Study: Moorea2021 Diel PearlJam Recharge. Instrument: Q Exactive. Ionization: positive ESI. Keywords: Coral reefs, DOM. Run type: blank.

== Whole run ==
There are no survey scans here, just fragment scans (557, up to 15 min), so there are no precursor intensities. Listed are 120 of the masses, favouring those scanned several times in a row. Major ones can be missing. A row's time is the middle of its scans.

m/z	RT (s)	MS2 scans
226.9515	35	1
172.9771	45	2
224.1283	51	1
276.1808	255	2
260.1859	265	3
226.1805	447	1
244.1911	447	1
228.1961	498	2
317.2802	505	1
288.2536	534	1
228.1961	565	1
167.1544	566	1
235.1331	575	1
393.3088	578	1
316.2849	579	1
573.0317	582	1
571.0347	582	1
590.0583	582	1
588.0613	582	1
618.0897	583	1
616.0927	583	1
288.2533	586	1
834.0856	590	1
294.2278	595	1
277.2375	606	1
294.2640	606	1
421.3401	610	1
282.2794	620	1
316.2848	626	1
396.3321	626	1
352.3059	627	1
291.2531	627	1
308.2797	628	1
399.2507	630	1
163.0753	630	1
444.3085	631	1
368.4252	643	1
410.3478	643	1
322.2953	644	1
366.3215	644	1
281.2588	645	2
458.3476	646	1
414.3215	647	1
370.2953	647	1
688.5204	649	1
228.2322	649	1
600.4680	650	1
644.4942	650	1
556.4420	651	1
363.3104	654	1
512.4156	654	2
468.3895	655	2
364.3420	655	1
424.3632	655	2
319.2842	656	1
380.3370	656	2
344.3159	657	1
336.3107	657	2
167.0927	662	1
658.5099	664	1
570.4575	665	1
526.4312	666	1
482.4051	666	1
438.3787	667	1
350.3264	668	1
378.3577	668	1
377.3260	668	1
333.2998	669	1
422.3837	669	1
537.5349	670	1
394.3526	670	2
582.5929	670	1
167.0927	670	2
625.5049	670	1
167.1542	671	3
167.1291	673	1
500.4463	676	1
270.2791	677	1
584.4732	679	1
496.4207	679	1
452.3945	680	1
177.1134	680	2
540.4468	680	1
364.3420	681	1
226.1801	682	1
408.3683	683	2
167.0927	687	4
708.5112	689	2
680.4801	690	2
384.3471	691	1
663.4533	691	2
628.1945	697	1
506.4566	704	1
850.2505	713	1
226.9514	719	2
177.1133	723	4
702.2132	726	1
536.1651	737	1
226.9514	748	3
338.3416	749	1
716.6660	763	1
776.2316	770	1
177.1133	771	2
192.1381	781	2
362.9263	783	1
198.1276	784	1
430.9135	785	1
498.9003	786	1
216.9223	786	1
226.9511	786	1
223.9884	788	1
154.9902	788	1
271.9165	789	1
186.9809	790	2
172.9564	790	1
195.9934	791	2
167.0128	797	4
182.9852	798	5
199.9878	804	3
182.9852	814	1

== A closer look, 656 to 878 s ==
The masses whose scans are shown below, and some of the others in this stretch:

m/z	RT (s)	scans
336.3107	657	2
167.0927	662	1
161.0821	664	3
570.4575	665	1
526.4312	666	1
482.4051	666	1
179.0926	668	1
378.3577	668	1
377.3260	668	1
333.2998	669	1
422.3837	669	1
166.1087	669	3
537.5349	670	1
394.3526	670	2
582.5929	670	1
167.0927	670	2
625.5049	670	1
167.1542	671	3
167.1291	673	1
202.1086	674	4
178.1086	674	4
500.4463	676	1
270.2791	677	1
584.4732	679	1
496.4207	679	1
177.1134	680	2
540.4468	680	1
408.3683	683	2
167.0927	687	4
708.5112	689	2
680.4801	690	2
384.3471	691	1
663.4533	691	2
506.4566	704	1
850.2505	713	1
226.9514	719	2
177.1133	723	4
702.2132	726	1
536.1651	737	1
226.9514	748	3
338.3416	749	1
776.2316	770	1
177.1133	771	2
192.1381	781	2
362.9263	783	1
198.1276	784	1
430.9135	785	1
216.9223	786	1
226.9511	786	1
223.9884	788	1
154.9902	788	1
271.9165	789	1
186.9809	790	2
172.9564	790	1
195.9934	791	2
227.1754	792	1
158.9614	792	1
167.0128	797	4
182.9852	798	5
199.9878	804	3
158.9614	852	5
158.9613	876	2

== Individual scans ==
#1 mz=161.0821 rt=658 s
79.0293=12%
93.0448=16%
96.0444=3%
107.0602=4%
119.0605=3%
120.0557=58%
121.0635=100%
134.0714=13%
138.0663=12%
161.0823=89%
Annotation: Ion formula C8H9N4+; adduct and structure open. (p = 1.00).
Assigned peaks:
- 79.0293 = C4H3N2+ loss of C4H6N2
- 93.0448 = C5H5N2+ loss of C3H4N2
- 120.0557 = C6H6N3+ loss of C2H3N
- 121.0635 = C6H7N3+•
- 134.0714 = C7H8N3+ loss of HCN
- 161.0823 = C8H9N4+ precursor

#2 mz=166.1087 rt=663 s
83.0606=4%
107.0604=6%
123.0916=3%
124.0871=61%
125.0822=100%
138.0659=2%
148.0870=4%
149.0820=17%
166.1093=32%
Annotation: Ion formula C7H12N5+; adduct and structure open. (p = 1.00).
Assigned peaks:
- 83.0606 = C4H7N2+ loss of C3H5N3
- 107.0604 = C6H7N2+ loss of CH5N3
- 124.0871 = C6H10N3+ loss of CH2N2
- 125.0822 = C5H9N4+ loss of C2H3N
- 149.0820 = C7H9N4+ loss of NH3
- 166.1093 = C7H12N5+ precursor

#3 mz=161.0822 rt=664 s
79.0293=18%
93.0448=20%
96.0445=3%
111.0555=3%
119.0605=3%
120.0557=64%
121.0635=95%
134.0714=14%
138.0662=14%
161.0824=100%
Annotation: Ion formula C8H9N4+; adduct and structure open. (p = 1.00).
Assigned peaks:
- 79.0293 = C4H3N2+ loss of C4H6N2
- 93.0448 = C5H5N2+ loss of C3H4N2
- 120.0557 = C6H6N3+ loss of C2H3N
- 121.0635 = C6H7N3+•
- 134.0714 = C7H8N3+ loss of HCN
- 161.0824 = C8H9N4+ precursor

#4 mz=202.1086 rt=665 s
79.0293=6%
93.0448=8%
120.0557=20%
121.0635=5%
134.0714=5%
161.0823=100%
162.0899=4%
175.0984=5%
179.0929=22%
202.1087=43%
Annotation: Ion formula C10H12N5+; adduct and structure open. (p = 0.99).
Assigned peaks:
- 79.0293 = C4H3N2+
- 93.0448 = C5H5N2+
- 120.0557 = C6H6N3+ loss of C4H6N2
- 134.0714 = C7H8N3+ loss of C3H4N2
- 161.0823 = C8H9N4+ loss of C2H3N
- 175.0984 = C9H11N4+ loss of HCN
- 202.1087 = C10H12N5+ precursor

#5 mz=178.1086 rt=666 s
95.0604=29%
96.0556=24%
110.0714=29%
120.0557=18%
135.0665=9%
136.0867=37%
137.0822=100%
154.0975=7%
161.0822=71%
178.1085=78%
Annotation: Ion formula C8H12N5+; adduct and structure open. (p = 1.00).
Assigned peaks:
- 95.0604 = C5H7N2+ loss of C3H5N3
- 96.0556 = C4H6N3+ loss of C4H6N2
- 110.0714 = C5H8N3+ loss of C3H4N2
- 120.0557 = C6H6N3+ loss of C2H6N2
- 135.0665 = C6H7N4+ loss of C2H5N
- 136.0867 = C7H10N3+ loss of CH2N2
- 137.0822 = C6H9N4+ loss of C2H3N
- 161.0822 = C8H9N4+ loss of NH3
- 178.1085 = C8H12N5+ precursor

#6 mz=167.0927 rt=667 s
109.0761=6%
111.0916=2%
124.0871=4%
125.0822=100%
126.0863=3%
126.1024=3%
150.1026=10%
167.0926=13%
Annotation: Ion C7H11N4O+, likely [M+H]+ of C7H10N4O; structure open. (p = 0.95).
Assigned peaks:
- 109.0761 = C6H9N2+ loss of CH2N2O
- 125.0822 = C5H9N4+ loss of C2H2O
- 167.0926 = C7H11N4O+ precursor
Ranked candidates for C7H10N4O [M+H]+:
- CC(=O)Nc1nc(C)nc(C)n1 (in silico) (6%)
- CC(=O)Nc1nnc(C)c(C)n1 (in silico) (5%)
- N-[6-(methylamino)pyrimidin-4-yl]acetamide, CNc1cc(NC(C)=O)ncn1 (4%)
- none of these (85%)

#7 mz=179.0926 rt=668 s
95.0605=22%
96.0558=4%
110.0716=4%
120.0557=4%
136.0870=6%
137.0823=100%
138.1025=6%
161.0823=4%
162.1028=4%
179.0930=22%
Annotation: Ion formula C8H11N4O+; adduct and structure open. (p = 1.00).
Assigned peaks:
- 95.0605 = C5H7N2+ loss of C3H4N2O
- 110.0716 = C5H8N3+ loss of C3H3NO
- 120.0557 = C6H6N3+ loss of C2H5NO
- 136.0870 = C7H10N3+ loss of HNCO
- 137.0823 = C6H9N4+ loss of C2H2O
- 179.0930 = C8H11N4O+ precursor

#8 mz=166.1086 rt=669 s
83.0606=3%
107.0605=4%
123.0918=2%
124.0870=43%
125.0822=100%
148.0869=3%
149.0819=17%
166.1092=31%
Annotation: Ion formula C7H12N5+; adduct and structure open. (p = 1.00).
Assigned peaks:
- 124.0870 = C6H10N3+ loss of CH2N2
- 125.0822 = C5H9N4+ loss of C2H3N
- 149.0819 = C7H9N4+ loss of NH3
- 166.1092 = C7H12N5+ precursor

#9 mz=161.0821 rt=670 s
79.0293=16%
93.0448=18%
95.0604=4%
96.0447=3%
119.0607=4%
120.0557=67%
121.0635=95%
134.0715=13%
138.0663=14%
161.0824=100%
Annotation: Ion formula C8H9N4+; adduct and structure open. (p = 1.00).
Assigned peaks:
- 79.0293 = C4H3N2+ loss of C4H6N2
- 93.0448 = C5H5N2+ loss of C3H4N2
- 119.0607 = C7H7N2+ loss of CH2N2
- 120.0557 = C6H6N3+ loss of C2H3N
- 121.0635 = C6H7N3+•
- 134.0715 = C7H8N3+ loss of HCN
- 161.0824 = C8H9N4+ precursor

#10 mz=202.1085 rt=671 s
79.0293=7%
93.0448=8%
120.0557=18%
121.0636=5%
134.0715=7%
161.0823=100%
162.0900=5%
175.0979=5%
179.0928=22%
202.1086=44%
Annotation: Ion formula C10H12N5+; adduct and structure open. (p = 0.99).
Assigned peaks:
- 79.0293 = C4H3N2+
- 93.0448 = C5H5N2+
- 120.0557 = C6H6N3+ loss of C4H6N2
- 134.0715 = C7H8N3+ loss of C3H4N2
- 161.0823 = C8H9N4+ loss of C2H3N
- 175.0979 = C9H11N4+ loss of HCN
- 202.1086 = C10H12N5+ precursor

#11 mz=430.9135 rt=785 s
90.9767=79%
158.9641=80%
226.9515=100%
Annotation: Likely salt cluster ion. (p = 0.80)

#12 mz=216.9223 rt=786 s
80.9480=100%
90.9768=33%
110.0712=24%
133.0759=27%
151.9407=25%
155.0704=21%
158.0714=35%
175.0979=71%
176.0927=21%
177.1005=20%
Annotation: Likely salt cluster ion: C2H2O4ClNa4+. A better scan would help confirm this. (p = 0.95)

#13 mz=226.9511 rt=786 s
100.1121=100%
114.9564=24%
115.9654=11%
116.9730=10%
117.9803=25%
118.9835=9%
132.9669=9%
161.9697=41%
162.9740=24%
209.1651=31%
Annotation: Likely salt cluster ion. (p = 0.80)

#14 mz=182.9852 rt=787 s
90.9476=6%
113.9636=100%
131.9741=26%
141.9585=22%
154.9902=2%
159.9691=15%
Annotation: Likely inorganic or metal-containing ion. (p = 0.80)

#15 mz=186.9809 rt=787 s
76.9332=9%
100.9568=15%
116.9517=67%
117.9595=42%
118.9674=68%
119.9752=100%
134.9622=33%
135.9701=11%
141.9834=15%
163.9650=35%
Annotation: Likely inorganic or metal-containing ion. (p = 0.80)

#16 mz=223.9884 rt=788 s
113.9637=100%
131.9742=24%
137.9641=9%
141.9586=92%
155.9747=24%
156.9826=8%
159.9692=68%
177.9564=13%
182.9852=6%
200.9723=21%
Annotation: Likely inorganic or metal-containing ion. (p = 0.80)

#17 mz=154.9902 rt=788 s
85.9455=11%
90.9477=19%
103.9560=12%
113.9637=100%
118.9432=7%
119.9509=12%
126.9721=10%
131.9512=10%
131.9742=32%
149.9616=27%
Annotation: Likely inorganic or metal-containing ion. (p = 0.80)

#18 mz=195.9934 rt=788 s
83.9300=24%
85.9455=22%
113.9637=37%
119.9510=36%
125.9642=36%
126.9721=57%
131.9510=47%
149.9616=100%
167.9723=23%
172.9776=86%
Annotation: Likely inorganic or metal-containing ion. (p = 0.80)

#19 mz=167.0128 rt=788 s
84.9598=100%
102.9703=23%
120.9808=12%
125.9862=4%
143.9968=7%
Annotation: Likely inorganic or metal-containing ion. (p = 0.80)

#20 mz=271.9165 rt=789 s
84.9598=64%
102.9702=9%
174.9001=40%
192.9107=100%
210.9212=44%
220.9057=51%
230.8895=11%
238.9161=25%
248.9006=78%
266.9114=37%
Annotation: Likely inorganic or metal-containing ion. (p = 0.80)

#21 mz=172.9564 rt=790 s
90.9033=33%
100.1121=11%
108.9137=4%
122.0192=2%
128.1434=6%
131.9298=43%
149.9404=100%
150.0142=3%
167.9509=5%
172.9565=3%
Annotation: Likely inorganic or metal-containing ion. (p = 0.80)

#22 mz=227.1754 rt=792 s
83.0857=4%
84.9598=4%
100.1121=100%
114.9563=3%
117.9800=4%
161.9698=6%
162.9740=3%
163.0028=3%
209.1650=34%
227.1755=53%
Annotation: Ion C12H23N2O2+, likely [M+H]+ of C12H22N2O2; structure open. A better scan would help confirm this. (p = 0.86).
Assigned peaks:
- 83.0857 = C6H11+
- 100.1121 = C6H14N+
- 209.1650 = C12H21N2O+ loss of H2O
- 227.1755 = C12H23N2O2+ precursor
Ranked candidates for C12H22N2O2 [M+H]+:
- 1,8-diazacyclotetradecane-2,7-dione, O=C1CCCCC(=O)NCCCCCCN1 (40%)
- none of these (60%)

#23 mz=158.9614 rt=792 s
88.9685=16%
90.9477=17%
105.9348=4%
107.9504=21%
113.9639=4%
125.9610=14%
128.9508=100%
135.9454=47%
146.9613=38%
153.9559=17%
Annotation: Likely salt cluster ion. (p = 0.80)

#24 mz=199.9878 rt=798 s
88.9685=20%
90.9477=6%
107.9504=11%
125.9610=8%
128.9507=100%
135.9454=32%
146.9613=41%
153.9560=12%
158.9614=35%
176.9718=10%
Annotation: Likely inorganic or metal-containing ion. (p = 0.80)

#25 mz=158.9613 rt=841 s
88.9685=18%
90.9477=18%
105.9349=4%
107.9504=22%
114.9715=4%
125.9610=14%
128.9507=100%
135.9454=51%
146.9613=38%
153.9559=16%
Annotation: Likely salt cluster ion. (p = 0.80)

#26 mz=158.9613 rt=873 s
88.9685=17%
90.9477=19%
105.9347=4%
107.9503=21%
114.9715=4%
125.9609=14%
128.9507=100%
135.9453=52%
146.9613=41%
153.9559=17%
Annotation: Likely salt cluster ion. (p = 0.80)

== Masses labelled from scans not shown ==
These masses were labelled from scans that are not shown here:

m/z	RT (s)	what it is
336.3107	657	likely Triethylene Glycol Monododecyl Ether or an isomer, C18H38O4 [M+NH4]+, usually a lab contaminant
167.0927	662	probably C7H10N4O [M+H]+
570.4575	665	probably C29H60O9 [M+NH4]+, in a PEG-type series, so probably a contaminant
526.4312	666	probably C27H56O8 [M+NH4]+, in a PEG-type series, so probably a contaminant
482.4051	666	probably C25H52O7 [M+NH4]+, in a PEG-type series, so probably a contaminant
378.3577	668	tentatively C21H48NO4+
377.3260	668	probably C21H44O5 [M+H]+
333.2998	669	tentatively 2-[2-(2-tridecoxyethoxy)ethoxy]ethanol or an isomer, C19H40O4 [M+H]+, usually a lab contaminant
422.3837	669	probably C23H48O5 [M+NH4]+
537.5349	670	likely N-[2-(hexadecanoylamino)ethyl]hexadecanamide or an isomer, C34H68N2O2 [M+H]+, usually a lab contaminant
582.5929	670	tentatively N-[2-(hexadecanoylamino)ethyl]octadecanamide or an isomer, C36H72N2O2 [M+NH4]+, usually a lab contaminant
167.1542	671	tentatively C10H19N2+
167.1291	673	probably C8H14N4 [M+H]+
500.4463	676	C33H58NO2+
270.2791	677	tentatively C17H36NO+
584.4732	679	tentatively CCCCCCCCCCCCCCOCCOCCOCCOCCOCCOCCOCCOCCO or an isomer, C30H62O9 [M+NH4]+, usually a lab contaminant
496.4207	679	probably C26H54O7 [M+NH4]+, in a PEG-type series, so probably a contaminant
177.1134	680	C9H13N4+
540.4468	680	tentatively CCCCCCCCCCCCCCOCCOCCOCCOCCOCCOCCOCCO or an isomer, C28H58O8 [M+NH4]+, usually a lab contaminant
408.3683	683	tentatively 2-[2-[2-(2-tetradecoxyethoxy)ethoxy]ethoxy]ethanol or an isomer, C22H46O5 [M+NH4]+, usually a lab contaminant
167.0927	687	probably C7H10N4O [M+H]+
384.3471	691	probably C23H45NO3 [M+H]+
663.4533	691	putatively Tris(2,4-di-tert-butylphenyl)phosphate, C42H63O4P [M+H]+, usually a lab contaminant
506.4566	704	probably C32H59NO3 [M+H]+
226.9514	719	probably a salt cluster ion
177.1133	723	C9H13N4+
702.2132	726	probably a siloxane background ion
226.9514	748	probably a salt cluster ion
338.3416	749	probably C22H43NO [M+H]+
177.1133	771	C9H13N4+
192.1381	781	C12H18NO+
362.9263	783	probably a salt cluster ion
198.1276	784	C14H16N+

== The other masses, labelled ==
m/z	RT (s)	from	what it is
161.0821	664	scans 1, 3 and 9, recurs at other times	C8H9N4+ (perhaps background, or a peak's tail)
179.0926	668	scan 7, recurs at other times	C8H11N4O+ (perhaps background, or a peak's tail)
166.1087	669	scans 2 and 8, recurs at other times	C7H12N5+ (perhaps background, or a peak's tail)
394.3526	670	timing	probably [M+NH4]+ of the molecule that gives 377.3260 (C21H44O5)
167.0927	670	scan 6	probably C7H10N4O [M+H]+
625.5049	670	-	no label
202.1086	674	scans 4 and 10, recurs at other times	C10H12N5+ (perhaps background, or a peak's tail)
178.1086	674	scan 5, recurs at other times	C8H12N5+ (perhaps background, or a peak's tail)
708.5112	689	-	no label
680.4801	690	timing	probably [M+NH4]+ of the molecule that gives 663.4533 (putatively Tris(2,4-di-tert-butylphenyl)phosphate), usually a lab contaminant
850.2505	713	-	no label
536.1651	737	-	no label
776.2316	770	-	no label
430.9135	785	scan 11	probably a salt cluster ion
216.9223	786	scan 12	probably a salt cluster ion
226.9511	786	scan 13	probably a salt cluster ion
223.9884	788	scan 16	probably an inorganic or metal-containing ion
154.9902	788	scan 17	probably an inorganic or metal-containing ion
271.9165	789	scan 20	probably an inorganic or metal-containing ion
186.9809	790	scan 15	probably an inorganic or metal-containing ion
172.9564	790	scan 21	probably an inorganic or metal-containing ion
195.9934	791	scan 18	probably an inorganic or metal-containing ion
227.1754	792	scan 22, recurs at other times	probably C12H22N2O2 [M+H]+ (perhaps background, or a peak's tail)
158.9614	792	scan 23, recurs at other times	probably a salt cluster ion (perhaps background, or a peak's tail)
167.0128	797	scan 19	probably an inorganic or metal-containing ion
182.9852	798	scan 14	probably an inorganic or metal-containing ion
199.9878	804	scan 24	probably an inorganic or metal-containing ion
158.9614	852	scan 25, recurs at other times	probably a salt cluster ion (perhaps background, or a peak's tail)
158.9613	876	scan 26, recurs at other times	probably a salt cluster ion (perhaps background, or a peak's tail)

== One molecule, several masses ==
- At 668 s, 2 masses probably come from one molecule, C21H44O5: 377.3260 [M+H]+ and 394.3526 [M+NH4]+.
- At 691 s, 2 masses probably come from one molecule, putatively Tris(2,4-di-tert-butylphenyl)phosphate (C42H63O4P), usually a lab contaminant: 663.4533 [M+H]+ and 680.4801 [M+NH4]+.